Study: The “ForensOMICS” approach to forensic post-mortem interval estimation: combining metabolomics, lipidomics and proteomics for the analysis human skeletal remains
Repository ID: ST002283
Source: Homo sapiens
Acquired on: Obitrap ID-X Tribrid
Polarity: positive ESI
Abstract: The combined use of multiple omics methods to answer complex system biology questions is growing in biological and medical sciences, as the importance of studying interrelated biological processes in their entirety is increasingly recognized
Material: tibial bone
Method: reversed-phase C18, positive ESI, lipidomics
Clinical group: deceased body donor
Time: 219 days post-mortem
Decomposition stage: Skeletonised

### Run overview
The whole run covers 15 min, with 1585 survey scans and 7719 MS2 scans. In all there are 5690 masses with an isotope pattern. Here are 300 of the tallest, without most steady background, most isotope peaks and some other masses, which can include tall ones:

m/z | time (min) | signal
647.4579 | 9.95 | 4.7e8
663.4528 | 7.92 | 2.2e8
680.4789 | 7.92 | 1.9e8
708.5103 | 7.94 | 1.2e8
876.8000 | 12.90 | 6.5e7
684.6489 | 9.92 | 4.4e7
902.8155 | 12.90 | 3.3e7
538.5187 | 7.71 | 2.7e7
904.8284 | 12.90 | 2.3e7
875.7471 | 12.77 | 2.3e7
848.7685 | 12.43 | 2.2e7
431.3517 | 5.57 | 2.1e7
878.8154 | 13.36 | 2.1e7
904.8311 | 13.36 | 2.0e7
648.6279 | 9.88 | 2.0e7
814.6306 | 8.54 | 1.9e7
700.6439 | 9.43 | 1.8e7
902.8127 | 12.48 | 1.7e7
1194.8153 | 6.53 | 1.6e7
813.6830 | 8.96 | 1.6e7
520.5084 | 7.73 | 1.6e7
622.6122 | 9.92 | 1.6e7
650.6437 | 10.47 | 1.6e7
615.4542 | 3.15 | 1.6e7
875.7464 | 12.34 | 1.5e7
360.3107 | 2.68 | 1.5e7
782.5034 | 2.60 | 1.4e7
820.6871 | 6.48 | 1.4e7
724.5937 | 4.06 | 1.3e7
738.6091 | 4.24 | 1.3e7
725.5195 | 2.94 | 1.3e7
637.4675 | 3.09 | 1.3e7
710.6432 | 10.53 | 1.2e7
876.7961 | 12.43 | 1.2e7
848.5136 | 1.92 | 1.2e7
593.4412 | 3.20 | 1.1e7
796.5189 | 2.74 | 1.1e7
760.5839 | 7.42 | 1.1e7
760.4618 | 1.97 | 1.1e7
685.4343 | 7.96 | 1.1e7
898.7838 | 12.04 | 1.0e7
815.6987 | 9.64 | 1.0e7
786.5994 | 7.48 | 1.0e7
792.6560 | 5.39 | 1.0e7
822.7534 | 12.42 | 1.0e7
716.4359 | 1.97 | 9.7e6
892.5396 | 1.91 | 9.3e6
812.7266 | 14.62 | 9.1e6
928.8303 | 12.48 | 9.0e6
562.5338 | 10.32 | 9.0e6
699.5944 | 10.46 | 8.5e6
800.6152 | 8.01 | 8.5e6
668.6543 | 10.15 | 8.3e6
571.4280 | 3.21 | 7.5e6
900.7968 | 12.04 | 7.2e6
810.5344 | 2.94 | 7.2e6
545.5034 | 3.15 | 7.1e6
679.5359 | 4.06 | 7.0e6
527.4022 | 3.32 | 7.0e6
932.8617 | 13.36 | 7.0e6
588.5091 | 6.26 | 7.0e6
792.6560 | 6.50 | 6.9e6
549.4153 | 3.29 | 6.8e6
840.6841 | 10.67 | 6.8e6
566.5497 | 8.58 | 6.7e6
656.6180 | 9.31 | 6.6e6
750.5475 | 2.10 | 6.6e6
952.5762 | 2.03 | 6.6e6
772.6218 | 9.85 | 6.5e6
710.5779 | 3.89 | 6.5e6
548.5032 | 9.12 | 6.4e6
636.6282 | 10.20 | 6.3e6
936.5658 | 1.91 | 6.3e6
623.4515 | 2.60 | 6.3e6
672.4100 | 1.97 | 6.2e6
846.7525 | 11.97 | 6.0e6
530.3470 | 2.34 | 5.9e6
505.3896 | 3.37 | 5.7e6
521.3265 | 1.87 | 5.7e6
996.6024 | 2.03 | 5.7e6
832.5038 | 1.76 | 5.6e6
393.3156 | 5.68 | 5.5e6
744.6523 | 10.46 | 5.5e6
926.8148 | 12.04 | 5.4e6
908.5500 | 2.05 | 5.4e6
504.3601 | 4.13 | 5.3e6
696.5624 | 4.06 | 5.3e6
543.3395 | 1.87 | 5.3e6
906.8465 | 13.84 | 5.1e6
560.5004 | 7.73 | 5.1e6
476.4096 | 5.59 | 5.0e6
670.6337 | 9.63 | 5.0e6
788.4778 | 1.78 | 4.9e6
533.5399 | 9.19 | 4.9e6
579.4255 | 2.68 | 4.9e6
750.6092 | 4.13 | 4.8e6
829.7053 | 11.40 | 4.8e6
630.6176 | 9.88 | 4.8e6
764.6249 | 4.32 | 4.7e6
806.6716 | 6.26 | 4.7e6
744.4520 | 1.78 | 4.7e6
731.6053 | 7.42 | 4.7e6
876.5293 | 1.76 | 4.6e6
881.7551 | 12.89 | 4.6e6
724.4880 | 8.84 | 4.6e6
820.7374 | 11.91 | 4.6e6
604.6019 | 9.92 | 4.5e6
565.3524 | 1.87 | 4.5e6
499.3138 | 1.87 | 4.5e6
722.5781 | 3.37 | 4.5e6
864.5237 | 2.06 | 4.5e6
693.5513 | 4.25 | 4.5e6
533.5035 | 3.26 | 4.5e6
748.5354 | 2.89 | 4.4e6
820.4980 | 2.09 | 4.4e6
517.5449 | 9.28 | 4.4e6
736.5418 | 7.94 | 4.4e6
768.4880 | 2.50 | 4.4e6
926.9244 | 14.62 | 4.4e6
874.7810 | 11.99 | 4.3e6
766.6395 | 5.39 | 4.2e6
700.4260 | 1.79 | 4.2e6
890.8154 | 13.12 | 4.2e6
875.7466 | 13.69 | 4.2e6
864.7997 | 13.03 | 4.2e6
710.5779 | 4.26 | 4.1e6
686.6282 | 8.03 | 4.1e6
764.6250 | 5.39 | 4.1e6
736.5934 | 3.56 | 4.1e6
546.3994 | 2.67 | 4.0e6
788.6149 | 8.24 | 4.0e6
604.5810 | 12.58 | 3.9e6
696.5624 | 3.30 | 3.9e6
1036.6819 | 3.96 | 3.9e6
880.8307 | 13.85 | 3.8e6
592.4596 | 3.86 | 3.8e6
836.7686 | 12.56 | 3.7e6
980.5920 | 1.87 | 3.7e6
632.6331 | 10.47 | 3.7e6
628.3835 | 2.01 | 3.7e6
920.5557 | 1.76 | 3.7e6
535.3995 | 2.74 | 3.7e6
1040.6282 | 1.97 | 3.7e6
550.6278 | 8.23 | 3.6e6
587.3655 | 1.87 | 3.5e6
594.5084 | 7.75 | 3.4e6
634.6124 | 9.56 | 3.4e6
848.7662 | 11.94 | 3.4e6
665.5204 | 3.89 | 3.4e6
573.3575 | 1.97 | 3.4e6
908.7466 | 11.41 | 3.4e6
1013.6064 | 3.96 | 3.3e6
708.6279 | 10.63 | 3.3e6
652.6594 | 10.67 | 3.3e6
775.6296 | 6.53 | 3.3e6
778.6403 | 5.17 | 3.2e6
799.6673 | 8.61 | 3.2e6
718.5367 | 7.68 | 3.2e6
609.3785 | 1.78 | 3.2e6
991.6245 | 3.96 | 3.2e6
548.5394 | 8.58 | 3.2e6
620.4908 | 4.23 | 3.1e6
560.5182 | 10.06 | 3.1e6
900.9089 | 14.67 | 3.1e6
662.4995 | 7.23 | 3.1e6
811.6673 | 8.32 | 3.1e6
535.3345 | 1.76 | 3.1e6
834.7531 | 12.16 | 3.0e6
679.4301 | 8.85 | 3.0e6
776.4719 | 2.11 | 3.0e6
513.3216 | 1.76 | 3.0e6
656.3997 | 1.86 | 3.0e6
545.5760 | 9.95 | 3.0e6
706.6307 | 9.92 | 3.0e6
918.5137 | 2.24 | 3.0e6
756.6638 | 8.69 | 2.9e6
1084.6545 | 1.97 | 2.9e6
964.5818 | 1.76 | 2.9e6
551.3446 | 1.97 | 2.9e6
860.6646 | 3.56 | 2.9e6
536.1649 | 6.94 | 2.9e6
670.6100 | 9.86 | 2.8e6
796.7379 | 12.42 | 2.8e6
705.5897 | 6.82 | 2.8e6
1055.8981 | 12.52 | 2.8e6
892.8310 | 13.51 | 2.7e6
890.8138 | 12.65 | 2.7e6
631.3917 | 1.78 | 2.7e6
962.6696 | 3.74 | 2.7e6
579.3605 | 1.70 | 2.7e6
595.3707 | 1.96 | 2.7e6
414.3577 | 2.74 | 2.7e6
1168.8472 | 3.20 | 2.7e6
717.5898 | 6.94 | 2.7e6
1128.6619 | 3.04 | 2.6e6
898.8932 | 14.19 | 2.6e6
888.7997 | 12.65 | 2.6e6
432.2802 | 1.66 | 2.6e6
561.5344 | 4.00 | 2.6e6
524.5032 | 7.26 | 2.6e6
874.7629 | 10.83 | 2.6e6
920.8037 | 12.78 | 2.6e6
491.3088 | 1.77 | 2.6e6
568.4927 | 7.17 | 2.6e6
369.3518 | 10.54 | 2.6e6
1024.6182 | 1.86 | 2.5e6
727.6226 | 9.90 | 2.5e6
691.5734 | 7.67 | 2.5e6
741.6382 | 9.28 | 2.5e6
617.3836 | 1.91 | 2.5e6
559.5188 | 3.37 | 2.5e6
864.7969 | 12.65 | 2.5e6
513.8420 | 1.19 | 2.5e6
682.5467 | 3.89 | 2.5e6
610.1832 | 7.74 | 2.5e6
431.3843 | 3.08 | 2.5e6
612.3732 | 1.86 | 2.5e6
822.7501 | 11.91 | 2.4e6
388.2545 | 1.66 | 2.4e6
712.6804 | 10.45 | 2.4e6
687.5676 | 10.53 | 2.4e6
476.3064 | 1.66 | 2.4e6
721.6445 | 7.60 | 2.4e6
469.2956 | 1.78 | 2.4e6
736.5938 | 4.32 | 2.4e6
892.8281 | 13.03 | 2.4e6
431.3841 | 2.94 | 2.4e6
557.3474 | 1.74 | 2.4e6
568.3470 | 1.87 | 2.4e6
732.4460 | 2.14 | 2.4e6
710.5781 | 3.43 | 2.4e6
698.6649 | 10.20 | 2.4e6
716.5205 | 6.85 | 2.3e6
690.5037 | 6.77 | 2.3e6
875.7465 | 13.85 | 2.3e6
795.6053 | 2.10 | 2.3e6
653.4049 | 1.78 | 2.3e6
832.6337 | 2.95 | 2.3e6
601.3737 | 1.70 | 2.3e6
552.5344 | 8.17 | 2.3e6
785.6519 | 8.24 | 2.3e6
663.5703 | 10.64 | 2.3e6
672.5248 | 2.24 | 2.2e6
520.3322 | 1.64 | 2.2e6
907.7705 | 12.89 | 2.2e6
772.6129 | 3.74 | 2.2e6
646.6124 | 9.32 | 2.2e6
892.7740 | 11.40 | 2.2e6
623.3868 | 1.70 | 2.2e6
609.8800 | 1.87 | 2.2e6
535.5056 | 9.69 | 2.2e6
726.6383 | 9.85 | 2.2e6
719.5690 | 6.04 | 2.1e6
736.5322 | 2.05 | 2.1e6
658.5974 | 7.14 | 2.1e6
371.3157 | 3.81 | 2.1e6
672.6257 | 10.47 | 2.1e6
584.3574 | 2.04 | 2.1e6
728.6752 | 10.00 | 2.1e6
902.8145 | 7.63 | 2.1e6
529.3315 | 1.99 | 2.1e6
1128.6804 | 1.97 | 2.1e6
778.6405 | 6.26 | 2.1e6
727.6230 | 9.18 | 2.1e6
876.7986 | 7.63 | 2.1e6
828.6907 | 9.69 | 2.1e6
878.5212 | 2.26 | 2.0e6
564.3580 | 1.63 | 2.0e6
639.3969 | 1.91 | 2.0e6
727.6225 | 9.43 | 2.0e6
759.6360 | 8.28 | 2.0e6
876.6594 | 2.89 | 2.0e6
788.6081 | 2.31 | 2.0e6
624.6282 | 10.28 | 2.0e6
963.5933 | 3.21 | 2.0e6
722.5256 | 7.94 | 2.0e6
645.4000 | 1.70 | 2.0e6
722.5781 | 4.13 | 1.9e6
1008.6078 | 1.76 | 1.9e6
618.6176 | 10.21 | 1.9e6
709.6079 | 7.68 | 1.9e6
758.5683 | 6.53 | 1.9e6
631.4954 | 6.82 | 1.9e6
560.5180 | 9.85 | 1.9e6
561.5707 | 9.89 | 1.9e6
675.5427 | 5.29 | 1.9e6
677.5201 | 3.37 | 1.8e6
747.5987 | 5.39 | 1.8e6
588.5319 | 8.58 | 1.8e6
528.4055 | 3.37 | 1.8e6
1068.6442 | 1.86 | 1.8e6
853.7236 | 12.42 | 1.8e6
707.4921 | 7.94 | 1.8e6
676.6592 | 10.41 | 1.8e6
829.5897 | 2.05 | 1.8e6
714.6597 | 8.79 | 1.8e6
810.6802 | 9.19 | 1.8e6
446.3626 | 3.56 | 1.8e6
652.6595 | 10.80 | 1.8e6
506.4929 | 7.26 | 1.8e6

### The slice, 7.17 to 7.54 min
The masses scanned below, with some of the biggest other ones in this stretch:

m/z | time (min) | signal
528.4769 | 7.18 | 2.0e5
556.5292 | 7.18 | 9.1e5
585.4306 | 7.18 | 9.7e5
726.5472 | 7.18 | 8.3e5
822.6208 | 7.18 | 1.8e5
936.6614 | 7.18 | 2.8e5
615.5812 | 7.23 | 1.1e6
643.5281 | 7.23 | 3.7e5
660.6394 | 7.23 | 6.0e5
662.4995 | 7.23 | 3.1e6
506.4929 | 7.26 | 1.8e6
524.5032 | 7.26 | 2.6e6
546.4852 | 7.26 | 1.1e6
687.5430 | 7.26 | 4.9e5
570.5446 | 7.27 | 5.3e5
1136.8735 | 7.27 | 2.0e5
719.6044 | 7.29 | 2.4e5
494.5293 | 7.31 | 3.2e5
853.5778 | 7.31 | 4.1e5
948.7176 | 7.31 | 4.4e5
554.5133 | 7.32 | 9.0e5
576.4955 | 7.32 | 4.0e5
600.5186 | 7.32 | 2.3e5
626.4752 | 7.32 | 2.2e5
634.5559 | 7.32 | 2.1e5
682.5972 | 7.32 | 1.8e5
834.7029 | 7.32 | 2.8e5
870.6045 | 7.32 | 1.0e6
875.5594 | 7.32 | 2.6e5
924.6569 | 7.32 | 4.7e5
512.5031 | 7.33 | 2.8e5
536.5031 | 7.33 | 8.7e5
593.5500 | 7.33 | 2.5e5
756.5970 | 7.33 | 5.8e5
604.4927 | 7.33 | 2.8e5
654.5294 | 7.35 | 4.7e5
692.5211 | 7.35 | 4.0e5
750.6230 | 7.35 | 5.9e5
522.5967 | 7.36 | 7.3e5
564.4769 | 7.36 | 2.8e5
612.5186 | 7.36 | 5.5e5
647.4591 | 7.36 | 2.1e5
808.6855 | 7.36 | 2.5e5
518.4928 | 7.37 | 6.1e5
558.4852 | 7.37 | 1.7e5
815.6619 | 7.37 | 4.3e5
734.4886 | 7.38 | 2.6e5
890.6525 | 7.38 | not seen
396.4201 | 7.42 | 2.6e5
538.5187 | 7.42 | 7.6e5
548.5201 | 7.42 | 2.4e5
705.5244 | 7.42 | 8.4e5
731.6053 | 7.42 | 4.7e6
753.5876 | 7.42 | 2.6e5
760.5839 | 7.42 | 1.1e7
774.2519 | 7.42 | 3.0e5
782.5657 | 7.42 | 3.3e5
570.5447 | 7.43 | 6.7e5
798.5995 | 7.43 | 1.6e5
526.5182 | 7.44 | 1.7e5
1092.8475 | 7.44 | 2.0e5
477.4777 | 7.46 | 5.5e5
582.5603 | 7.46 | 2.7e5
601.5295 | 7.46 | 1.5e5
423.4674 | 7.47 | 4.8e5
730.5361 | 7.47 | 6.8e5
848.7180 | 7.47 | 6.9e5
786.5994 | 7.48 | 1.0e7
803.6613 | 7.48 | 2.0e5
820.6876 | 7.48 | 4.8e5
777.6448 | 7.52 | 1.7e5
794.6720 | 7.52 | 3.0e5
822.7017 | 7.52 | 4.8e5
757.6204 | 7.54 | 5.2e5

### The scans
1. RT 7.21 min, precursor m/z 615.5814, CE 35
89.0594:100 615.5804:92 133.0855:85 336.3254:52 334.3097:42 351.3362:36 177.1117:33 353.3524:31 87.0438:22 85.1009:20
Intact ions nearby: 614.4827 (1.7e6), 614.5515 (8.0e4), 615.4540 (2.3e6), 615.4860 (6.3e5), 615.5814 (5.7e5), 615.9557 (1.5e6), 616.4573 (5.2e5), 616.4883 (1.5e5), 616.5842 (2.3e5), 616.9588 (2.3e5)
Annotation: Fragments with one fitting formula: 89.0594 C4H9O2+, 87.0438 C4H7O2+, 85.1009 C6H13+. Commonly read as 89.0594 (polyethylene glycol unit), though other structures fit. No formula scored well. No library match. The spectrum may be mixed.

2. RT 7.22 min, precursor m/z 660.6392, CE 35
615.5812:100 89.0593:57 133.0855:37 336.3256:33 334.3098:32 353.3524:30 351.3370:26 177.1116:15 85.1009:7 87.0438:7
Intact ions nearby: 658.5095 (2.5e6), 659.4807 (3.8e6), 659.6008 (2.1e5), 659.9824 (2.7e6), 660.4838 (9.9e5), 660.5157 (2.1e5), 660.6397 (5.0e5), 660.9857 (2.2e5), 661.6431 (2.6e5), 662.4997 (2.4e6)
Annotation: Precursor loses C2H7N to 615.5812. Fragments with one fitting formula: 89.0593 C4H9O2+, 87.0438 C4H7O2+, 85.1009 C6H13+. Commonly read as 89.0593 (polyethylene glycol unit), though other structures fit. No formula scored well. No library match. The spectrum may be mixed.

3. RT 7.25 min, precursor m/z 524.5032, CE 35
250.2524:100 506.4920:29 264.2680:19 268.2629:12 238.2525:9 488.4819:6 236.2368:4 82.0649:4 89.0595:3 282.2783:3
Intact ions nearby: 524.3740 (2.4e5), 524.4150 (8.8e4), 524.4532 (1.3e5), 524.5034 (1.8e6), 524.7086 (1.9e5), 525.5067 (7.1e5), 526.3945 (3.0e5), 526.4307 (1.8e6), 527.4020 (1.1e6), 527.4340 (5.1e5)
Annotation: Ion C33H66NO3+, likely [M+H]+ of C33H65NO3; structure open. Class: Sphingolipids.
Assigned peaks: 238.2525 C16H32N+ | 250.2524 C17H32N+ | 264.2680 C18H34N+ | 268.2629 C17H34NO+ | 488.4819 C33H62NO+ (2 H2O lost) | 506.4920 C33H64NO2+ (H2O lost)

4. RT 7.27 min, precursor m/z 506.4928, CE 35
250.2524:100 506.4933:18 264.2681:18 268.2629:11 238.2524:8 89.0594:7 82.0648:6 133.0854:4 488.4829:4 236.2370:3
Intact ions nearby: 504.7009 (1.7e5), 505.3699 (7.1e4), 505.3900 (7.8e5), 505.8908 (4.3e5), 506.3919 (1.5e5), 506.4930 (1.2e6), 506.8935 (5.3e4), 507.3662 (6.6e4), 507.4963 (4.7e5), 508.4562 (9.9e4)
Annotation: Appears at about the same time as scan 3, and the two masses fit one molecule, C33H65NO3, as [M+H]+ there and [M+H-H2O]+ here. The ion is then C33H64NO2+.
Assigned peaks: 82.0648 C5H8N+ | 238.2524 C16H32N+ | 250.2524 C17H32N+ | 264.2681 C18H34N+ | 268.2629 C17H34NO+ | 488.4829 C33H62NO+ (H2O lost) | 506.4933 C33H64NO2+ precursor

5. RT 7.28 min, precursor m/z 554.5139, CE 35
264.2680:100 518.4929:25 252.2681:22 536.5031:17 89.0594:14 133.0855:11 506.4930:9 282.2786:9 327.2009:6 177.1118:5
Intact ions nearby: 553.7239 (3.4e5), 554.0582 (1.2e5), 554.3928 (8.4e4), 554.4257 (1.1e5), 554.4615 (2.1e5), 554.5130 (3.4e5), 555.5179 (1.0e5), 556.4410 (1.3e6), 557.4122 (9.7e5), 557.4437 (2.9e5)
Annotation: Ion C34H68NO4+, likely [M+H]+ of C34H67NO4; structure open.
Assigned peaks: 252.2681 C17H34N+ | 264.2680 C18H34N+ | 282.2786 C18H36NO+ | 506.4930 C33H64NO2+ (CH4O2 lost) | 518.4929 C34H64NO2+ (2 H2O lost) | 536.5031 C34H66NO3+ (H2O lost)

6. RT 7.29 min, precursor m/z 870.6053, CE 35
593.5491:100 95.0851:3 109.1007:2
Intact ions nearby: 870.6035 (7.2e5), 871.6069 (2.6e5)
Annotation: [M+NH4]+ of PI 35:0, C44H85O13P (rule-based lipid annotation).
Assigned peaks: 593.5491 C38H73O4+

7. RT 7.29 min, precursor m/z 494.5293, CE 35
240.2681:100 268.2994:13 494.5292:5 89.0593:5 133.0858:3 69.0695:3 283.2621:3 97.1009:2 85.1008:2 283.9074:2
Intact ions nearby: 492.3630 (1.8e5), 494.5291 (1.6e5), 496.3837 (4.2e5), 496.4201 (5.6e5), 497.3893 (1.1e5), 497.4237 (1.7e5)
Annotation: Candidate ion formulas, none certain: C33H68NO+, score 0.77. If right, neutral C33H67NO, [M+H]+. If C33H68NO+: peaks explained: 268.2994 C18H38N+, 240.2681 C16H34N+. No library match.

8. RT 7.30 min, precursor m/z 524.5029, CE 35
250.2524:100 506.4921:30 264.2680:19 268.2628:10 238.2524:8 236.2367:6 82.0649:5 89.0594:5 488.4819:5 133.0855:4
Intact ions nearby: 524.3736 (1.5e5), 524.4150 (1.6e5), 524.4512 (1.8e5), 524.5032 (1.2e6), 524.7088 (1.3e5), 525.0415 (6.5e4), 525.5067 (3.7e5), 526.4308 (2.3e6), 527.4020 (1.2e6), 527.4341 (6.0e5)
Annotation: Ion C33H66NO3+, likely [M+H]+ of C33H65NO3; structure open. Class: Sphingolipids.
Assigned peaks: 82.0649 C5H8N+ | 236.2367 C16H30N+ | 238.2524 C16H32N+ | 250.2524 C17H32N+ | 264.2680 C18H34N+ | 268.2628 C17H34NO+ | 488.4819 C33H62NO+ (2 H2O lost) | 506.4921 C33H64NO2+ (H2O lost)

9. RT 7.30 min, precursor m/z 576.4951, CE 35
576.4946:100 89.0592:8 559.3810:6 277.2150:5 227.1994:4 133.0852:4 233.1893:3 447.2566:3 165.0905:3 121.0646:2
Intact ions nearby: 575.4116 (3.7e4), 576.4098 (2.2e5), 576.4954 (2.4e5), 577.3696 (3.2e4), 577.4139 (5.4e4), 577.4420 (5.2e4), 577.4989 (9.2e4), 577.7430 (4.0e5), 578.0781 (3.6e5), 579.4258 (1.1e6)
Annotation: Elutes with scan 5, and together they fit one molecule, C34H67NO4, as [M+H]+ there and [M+Na]+ here. Likely the lipid Cer 34:1;O3 (C34H67NO4, [M+Na]+). Another ion of the same compound would help confirm this.
Assigned peaks: 121.0646 C8H9O+ | 165.0905 C10H13O2+ | 227.1994 C14H27O2+ | 233.1893 C16H25O+ | 277.2150 C18H29O2+ | 576.4946 C34H67NNaO4+ precursor

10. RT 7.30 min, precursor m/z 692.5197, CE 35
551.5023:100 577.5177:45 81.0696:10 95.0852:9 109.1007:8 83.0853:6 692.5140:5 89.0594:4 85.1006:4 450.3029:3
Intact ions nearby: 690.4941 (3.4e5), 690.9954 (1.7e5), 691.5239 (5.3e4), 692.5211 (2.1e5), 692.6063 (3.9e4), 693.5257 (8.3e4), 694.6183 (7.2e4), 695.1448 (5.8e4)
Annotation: Level 3: PE 32:0 | C37H74NO8P | [M+H]+.
Assigned peaks: 81.0696 C6H9+ | 83.0853 C6H11+ | 95.0852 C7H11+ | 109.1007 C8H13+ | 551.5023 C35H67O4+ | 692.5140 C37H75NO8P+ precursor

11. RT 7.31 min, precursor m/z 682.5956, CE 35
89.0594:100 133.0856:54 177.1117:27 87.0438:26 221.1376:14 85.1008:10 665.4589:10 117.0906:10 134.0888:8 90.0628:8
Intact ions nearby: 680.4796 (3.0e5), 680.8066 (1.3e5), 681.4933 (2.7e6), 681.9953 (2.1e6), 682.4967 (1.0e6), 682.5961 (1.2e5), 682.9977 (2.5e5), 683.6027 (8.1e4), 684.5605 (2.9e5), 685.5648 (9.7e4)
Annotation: Ion formula probably C41H80NO6+. The spectrum may be mixed.
Assigned peaks: 85.1008 C6H13+ | 87.0438 C4H7O2+ | 117.0906 C6H13O2+

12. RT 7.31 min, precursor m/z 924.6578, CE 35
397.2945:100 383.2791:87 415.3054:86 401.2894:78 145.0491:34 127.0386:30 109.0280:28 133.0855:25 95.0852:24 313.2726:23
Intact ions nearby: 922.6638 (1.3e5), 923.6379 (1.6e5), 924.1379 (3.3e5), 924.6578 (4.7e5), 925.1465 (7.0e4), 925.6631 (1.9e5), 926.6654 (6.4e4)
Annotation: Lipid: DGDG 33:0 (C48H90O15, [M+NH4]+). Only the total of carbons and double bonds is known.
Assigned peaks: 95.0852 C7H11+ | 109.0280 C6H5O2+ | 127.0386 C6H7O3+ | 145.0491 C6H9O4+ | 313.2726 C19H37O3+ | 383.2791 C22H39O5+ | 397.2945 C23H41O5+ | 401.2894 C22H41O6+ | 415.3054 C23H43O6+

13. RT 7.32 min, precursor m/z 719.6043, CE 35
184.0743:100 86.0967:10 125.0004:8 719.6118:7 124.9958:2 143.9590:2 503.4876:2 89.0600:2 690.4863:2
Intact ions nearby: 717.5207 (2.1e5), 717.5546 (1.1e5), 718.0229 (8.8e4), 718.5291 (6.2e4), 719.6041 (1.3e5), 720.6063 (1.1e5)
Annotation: Ion C40H84N2O6P+, likely [M+H]+ of C40H83N2O6P; structure open.
Assigned peaks: 86.0967 C5H12N+ | 125.0004 C2H6O4P+ | 719.6118 C40H84N2O6P+ precursor

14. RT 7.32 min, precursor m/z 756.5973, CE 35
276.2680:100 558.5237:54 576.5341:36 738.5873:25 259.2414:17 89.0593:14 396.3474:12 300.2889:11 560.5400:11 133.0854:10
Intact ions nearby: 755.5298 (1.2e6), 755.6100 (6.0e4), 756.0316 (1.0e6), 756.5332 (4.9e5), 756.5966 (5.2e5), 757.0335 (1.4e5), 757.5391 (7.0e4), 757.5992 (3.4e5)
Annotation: Ion C43H82NO9+, likely [M+H]+ of C43H81NO9; structure open. Class: Sphingolipids.
Assigned peaks: 259.2414 C19H31+ | 276.2680 C19H34N+ | 300.2889 C18H38NO2+ | 396.3474 C24H46NO3+ | 558.5237 C37H68NO2+ | 560.5400 C37H70NO2+ | 576.5341 C37H70NO3+ | 738.5873 C43H80NO8+ (H2O lost)

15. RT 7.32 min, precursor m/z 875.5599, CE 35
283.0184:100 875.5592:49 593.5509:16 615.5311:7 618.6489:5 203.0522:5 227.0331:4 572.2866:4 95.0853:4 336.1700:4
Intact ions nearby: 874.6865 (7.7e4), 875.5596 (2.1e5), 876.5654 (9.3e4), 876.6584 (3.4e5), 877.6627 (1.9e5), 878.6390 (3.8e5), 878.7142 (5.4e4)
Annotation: Elutes with scan 6, and together they fit one molecule, C44H85O13P, as [M+NH4]+ there and [M+Na]+ here. So this ion is probably C44H85NaO13P+.
Assigned peaks: 203.0522 C6H12NaO6+ | 227.0331 C13H7O4+ | 283.0184 C6H13NaO9P+ | 875.5592 C44H85NaO13P+ precursor

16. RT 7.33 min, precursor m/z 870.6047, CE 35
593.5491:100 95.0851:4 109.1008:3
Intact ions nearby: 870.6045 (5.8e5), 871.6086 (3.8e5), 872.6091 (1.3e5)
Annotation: Lipid: PI 35:0 (C44H85O13P, [M+NH4]+).
Assigned peaks: 95.0851 C7H11+ | 593.5491 C38H73O4+

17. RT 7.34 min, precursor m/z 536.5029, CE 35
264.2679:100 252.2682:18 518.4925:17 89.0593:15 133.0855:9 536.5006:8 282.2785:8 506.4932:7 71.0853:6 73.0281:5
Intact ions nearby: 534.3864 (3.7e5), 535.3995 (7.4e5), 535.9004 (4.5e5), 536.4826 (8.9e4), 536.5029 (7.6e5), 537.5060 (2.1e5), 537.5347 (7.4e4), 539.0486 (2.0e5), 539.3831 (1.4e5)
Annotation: [M+H]+ of Cer 18:1;O2/16:1, C34H65NO3 (rule-based lipid annotation).
Assigned peaks: 71.0853 C5H11+ | 73.0281 C3H5O2+ | 252.2682 C17H34N+ | 264.2679 C18H34N+ | 282.2785 C18H36NO+ | 506.4932 C33H64NO2+ (CH2O lost) | 518.4925 C34H64NO2+ (H2O lost) | 536.5006 C34H66NO3+ precursor

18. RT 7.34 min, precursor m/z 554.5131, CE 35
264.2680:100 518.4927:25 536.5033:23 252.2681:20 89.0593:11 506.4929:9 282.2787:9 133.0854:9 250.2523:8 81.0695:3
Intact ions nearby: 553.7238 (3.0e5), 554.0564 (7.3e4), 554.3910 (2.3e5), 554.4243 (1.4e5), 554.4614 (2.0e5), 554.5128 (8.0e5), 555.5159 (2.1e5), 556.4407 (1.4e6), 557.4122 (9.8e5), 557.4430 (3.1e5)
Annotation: Comes out with scan 9, and the two masses fit one molecule, C34H67NO4, as [M+Na]+ there and [M+H]+ here. That would make the ion C34H68NO4+.
Assigned peaks: 250.2523 C17H32N+ | 252.2681 C17H34N+ | 264.2680 C18H34N+ | 282.2787 C18H36NO+ | 506.4929 C33H64NO2+ (CH4O2 lost) | 518.4927 C34H64NO2+ (2 H2O lost) | 536.5033 C34H66NO3+ (H2O lost)

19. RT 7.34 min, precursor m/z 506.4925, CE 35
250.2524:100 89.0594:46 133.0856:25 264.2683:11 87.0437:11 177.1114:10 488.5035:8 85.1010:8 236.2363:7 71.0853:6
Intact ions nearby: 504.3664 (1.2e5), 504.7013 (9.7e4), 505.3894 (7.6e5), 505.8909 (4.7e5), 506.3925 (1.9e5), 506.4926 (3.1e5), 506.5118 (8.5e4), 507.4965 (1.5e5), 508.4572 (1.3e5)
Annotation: Comes out with scan 3, and the two masses fit one molecule, C33H65NO3, as [M+H]+ there and [M+H-H2O]+ here. That would make the ion C33H64NO2+.
Assigned peaks: 71.0853 C5H11+ | 85.1010 C6H13+ | 87.0437 C4H7O2+ | 236.2363 C16H30N+ | 250.2524 C17H32N+ | 264.2683 C18H34N+

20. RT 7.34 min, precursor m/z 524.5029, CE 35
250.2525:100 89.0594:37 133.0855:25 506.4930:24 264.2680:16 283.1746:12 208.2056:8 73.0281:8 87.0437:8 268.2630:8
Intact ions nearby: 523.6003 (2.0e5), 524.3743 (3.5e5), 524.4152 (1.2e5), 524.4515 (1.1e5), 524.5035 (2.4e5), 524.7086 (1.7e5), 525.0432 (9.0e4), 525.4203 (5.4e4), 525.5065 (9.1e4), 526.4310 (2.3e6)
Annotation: Ion C33H66NO3+, likely [M+H]+ of C33H65NO3; structure open. Class: Sphingolipids.
Assigned peaks: 73.0281 C3H5O2+ | 87.0437 C4H7O2+ | 208.2056 C14H26N+ | 250.2525 C17H32N+ | 264.2680 C18H34N+ | 268.2630 C17H34NO+ | 506.4930 C33H64NO2+ (H2O lost)

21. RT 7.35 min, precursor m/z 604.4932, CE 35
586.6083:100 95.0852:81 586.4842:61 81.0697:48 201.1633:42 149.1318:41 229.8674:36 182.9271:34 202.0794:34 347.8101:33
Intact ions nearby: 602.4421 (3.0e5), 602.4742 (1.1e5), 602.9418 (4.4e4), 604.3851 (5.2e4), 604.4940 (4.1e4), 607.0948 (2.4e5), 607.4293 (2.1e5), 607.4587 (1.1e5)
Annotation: Ion formula probably C37H66NO5+. The spectrum may be mixed.

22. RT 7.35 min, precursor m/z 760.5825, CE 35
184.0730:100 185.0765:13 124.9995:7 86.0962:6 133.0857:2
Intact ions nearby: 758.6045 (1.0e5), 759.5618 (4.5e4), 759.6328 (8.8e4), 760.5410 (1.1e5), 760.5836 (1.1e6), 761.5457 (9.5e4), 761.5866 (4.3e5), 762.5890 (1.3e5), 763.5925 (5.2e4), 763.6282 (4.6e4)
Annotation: Level 3: PC 34:1 | C42H82NO8P | [M+H]+.
Assigned peaks: 86.0962 C5H12N+ | 124.9995 C2H6O4P+ | 184.0730 C5H15NO4P+

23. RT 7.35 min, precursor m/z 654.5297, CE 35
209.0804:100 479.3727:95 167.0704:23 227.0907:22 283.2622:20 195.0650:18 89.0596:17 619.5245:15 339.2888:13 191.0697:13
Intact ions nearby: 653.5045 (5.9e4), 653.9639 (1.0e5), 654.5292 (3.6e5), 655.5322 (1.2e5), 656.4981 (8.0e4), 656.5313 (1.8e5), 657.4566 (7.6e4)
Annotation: Fragments with one fitting formula: 89.0596 C4H9O2+. Commonly read as 89.0596 (polyethylene glycol unit), though other structures fit. No formula scored well. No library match.

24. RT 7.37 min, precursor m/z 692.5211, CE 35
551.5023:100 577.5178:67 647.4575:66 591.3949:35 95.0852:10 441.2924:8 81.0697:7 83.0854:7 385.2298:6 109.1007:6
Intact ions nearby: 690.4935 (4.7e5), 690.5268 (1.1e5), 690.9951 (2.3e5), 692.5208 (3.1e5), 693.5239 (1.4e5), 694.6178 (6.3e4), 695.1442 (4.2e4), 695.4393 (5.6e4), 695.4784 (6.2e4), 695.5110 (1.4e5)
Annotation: Fragments are those of a phosphatidylethanolamine. Mass fits PE 32:0, C37H74NO8P, as [M+H]+.
Assigned peaks: 81.0697 C6H9+ | 83.0854 C6H11+ | 95.0852 C7H11+ | 109.1007 C8H13+ | 551.5023 C35H67O4+

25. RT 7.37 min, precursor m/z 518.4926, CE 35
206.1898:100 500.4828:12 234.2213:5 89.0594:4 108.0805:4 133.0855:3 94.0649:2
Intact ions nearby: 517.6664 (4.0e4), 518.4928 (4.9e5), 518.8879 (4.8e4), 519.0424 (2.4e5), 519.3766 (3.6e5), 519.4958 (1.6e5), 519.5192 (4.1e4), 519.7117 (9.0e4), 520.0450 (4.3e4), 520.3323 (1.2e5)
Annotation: Composition C34H64NO2+; not identified further. Class: Fatty Acyls.
Assigned peaks: 108.0805 C7H10N+ | 206.1898 C14H24N+ | 234.2213 C16H28N+ | 500.4828 C34H62NO+ (H2O lost)

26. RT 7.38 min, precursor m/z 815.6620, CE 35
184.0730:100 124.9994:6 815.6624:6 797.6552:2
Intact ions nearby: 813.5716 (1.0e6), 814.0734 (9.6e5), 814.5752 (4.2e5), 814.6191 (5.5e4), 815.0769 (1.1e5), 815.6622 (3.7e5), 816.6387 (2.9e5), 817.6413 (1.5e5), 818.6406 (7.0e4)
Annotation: Ion formula probably C46H92N2O7P+.
Assigned peaks: 124.9994 C2H6O4P+ | 184.0730 C5H15NO4P+ | 815.6624 C46H92N2O7P+ precursor

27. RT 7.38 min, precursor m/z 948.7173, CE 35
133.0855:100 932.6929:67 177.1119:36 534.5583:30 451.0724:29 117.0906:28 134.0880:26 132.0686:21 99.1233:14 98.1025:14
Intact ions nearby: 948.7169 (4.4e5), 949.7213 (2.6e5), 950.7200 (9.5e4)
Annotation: Fragments with one fitting formula: 117.0906 C6H13O2+. No formula scored well. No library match.

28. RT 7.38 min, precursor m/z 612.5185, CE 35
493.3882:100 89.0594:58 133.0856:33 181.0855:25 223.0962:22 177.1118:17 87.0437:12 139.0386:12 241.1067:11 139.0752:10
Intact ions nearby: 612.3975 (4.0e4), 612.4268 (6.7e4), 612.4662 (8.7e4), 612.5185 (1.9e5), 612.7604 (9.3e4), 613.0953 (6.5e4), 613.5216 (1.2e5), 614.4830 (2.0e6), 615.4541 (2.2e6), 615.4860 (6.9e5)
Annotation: Fragments with one fitting formula: 139.0752 C8H11O2+, 139.0386 C7H7O3+, 89.0594 C4H9O2+, 87.0437 C4H7O2+. Commonly read as 89.0594 (polyethylene glycol unit), though other structures fit. No formula scored well. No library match. The spectrum may be mixed.

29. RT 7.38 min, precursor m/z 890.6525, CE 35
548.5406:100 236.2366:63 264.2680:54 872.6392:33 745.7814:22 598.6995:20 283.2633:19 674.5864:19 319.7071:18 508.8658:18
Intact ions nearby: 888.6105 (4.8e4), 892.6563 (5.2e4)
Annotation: Composition C48H92NO13+; not identified further. This scan alone may not settle the call.

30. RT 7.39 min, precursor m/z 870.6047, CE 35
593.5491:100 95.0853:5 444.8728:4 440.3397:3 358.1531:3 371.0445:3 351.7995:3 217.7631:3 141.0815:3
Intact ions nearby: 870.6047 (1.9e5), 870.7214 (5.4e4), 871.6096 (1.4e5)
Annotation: Fragments are those of a phosphatidylinositol. Mass fits PI 35:0, C44H85O13P, as [M+NH4]+. Sum composition; the individual chains are not resolved.
Assigned peaks: 95.0853 C7H11+ | 593.5491 C38H73O4+

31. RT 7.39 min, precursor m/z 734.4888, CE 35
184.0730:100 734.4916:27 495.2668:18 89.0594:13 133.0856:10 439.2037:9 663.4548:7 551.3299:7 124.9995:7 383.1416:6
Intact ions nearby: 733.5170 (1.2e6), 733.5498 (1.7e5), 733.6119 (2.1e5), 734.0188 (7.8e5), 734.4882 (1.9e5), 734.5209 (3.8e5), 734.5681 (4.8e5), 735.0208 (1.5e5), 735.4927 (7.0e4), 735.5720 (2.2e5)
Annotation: Fragments with one fitting formula: 89.0594 C4H9O2+. No formula scored well. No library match. The spectrum may be mixed.

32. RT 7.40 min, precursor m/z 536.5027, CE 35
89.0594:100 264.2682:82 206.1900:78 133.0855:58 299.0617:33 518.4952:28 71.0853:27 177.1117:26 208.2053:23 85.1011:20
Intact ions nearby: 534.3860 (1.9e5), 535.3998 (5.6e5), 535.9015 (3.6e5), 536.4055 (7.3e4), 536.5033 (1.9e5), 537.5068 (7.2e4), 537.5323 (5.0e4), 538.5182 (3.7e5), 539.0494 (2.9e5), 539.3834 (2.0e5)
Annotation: Ion C34H66NO3+, likely [M+H]+ of C34H65NO3; structure open. Class: Sphingolipids.
Assigned peaks: 71.0853 C5H11+ | 85.1011 C6H13+ | 206.1900 C14H24N+ | 208.2053 C14H26N+ | 264.2682 C18H34N+

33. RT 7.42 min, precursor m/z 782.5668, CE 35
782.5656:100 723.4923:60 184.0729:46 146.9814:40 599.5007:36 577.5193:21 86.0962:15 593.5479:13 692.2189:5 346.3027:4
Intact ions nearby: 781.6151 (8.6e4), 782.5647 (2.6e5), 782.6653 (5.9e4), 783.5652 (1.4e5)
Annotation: Appears at about the same time as scan 22, and together they fit one molecule, C42H82NO8P, as [M+H]+ there and [M+Na]+ here. Lipid PC 34:1 (C42H82NO8P, [M+Na]+); chains and positions are not fixed.
Assigned peaks: 86.0962 C5H12N+ | 146.9814 C2H5NaO4P+ | 723.4923 C39H73NaO8P+ (C3H9N lost) | 782.5656 C42H82NNaO8P+ precursor

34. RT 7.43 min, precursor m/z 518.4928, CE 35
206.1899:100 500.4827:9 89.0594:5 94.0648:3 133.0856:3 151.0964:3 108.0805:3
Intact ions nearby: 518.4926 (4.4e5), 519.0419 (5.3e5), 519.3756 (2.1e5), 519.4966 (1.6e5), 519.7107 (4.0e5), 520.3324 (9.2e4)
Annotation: Ion C34H64NO2+, likely [M+H-H2O]+ of C34H65NO3; structure open. Class: Fatty Acyls.
Assigned peaks: 206.1899 C14H24N+ | 500.4827 C34H62NO+ (H2O lost)

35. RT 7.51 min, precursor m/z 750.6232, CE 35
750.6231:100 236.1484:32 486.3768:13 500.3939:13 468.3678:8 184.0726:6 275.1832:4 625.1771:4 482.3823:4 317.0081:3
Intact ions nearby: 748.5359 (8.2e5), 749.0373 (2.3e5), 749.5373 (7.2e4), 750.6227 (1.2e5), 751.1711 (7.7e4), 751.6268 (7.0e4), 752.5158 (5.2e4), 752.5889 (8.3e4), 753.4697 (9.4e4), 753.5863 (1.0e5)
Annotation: Ion formula probably C45H84NO7+.
Assigned peaks: 236.1484 C10H22NO5+ | 468.3678 C27H50NO5+ | 482.3823 C28H52NO5+ | 486.3768 C27H52NO6+ | 500.3939 C28H54NO6+ | 750.6231 C45H84NO7+ precursor

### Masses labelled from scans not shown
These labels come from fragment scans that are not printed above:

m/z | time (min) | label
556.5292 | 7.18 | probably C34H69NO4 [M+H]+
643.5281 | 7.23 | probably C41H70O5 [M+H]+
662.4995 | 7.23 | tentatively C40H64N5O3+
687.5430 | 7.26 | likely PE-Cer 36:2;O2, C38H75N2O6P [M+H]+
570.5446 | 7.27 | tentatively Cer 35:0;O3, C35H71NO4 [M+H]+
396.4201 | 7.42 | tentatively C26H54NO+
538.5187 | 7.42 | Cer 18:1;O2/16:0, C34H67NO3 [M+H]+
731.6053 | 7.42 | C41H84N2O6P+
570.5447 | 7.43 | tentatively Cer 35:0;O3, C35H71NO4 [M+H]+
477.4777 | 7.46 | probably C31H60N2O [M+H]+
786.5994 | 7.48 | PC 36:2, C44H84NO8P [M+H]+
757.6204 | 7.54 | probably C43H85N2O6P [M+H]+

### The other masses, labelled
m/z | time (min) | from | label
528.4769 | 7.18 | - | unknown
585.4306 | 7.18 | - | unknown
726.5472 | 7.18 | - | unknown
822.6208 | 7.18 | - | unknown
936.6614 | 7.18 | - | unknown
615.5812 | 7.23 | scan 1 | unknown
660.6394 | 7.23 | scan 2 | unknown
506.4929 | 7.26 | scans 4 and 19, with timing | probably [M+H-H2O]+ of the molecule that gives 524.5032 (C33H65NO3)
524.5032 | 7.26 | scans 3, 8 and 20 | probably C33H65NO3 [M+H]+
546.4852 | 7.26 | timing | probably [M+Na]+ of the molecule that gives 524.5032 (C33H65NO3)
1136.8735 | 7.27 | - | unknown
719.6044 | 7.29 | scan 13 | probably C40H83N2O6P [M+H]+
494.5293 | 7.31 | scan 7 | unknown
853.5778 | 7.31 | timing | probably [M+H]+ of the molecule that gives 870.6045 (PI 35:0)
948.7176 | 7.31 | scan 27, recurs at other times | unknown (perhaps background, or a peak's tail)
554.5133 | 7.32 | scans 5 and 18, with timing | probably [M+H]+ of the molecule that gives 576.4955 (likely Cer 34:1;O3)
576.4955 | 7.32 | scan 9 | likely Cer 34:1;O3, C34H67NO4 [M+Na]+
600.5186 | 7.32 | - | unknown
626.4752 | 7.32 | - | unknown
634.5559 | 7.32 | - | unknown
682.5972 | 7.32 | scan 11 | tentatively C41H80NO6+ (the spectrum may be mixed)
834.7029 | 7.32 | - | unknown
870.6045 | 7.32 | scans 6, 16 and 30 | PI 35:0, C44H85O13P [M+NH4]+
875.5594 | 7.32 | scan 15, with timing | probably [M+Na]+ of the molecule that gives 870.6045 (PI 35:0)
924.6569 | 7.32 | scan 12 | DGDG 33:0, C48H90O15 [M+NH4]+
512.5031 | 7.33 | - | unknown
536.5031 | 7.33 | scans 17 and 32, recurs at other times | Cer 18:1;O2/16:1, C34H65NO3 [M+H]+ (perhaps background, or a peak's tail)
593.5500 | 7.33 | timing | probably an in-source fragment of the molecule that gives 870.6045 (PI 35:0)
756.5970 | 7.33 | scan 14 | probably C43H81NO9 [M+H]+
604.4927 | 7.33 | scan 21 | tentatively C37H66NO5+ (the spectrum may be mixed)
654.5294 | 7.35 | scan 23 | unknown
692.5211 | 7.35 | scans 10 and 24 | PE 32:0, C37H74NO8P [M+H]+
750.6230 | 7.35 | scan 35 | tentatively C45H84NO7+
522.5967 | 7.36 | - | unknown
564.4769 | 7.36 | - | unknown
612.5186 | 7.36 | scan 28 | unknown
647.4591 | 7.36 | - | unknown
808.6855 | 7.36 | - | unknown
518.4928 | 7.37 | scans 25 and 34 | probably C34H65NO3 [M+H-H2O]+
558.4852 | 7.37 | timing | probably [M+Na]+ of the molecule that gives 518.4928 (C34H65NO3)
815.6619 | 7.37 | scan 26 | tentatively C46H92N2O7P+
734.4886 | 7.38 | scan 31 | unknown
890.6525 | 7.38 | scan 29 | probably C48H92NO13+ (not in the survey scan, so doubtful)
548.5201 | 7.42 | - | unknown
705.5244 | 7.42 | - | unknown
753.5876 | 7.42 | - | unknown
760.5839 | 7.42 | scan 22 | PC 34:1, C42H82NO8P [M+H]+
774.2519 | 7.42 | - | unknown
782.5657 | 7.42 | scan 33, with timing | probably [M+Na]+ of the molecule that gives 760.5839 (PC 34:1)
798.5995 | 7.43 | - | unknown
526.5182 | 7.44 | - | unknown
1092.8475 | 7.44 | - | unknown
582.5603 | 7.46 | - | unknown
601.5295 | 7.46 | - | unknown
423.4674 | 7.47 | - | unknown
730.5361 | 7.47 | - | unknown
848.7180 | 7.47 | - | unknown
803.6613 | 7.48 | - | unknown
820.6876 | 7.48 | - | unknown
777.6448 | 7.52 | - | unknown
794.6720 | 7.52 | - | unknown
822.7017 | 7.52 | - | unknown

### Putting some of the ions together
- At 7.26 min, 3 masses probably come from one molecule, C33H65NO3: 524.5032 [M+H]+, 546.4852 [M+Na]+ and 506.4929 [M+H-H2O]+.
- At 7.32 min, 4 masses probably come from one molecule, PI 35:0 (C44H85O13P): 870.6045 [M+NH4]+, 853.5778 [M+H]+, 875.5594 [M+Na]+ and 593.5500 fragment.
- At 7.32 min, 2 masses probably come from one molecule, likely Cer 34:1;O3 (C34H67NO4): 576.4955 [M+Na]+ and 554.5133 [M+H]+.
- At 7.37 min, 2 masses probably come from one molecule, C34H65NO3: 518.4928 [M+H-H2O]+ and 558.4852 [M+Na]+.
- At 7.42 min, 2 masses probably come from one molecule, PC 34:1 (C42H82NO8P): 760.5839 [M+H]+ and 782.5657 [M+Na]+.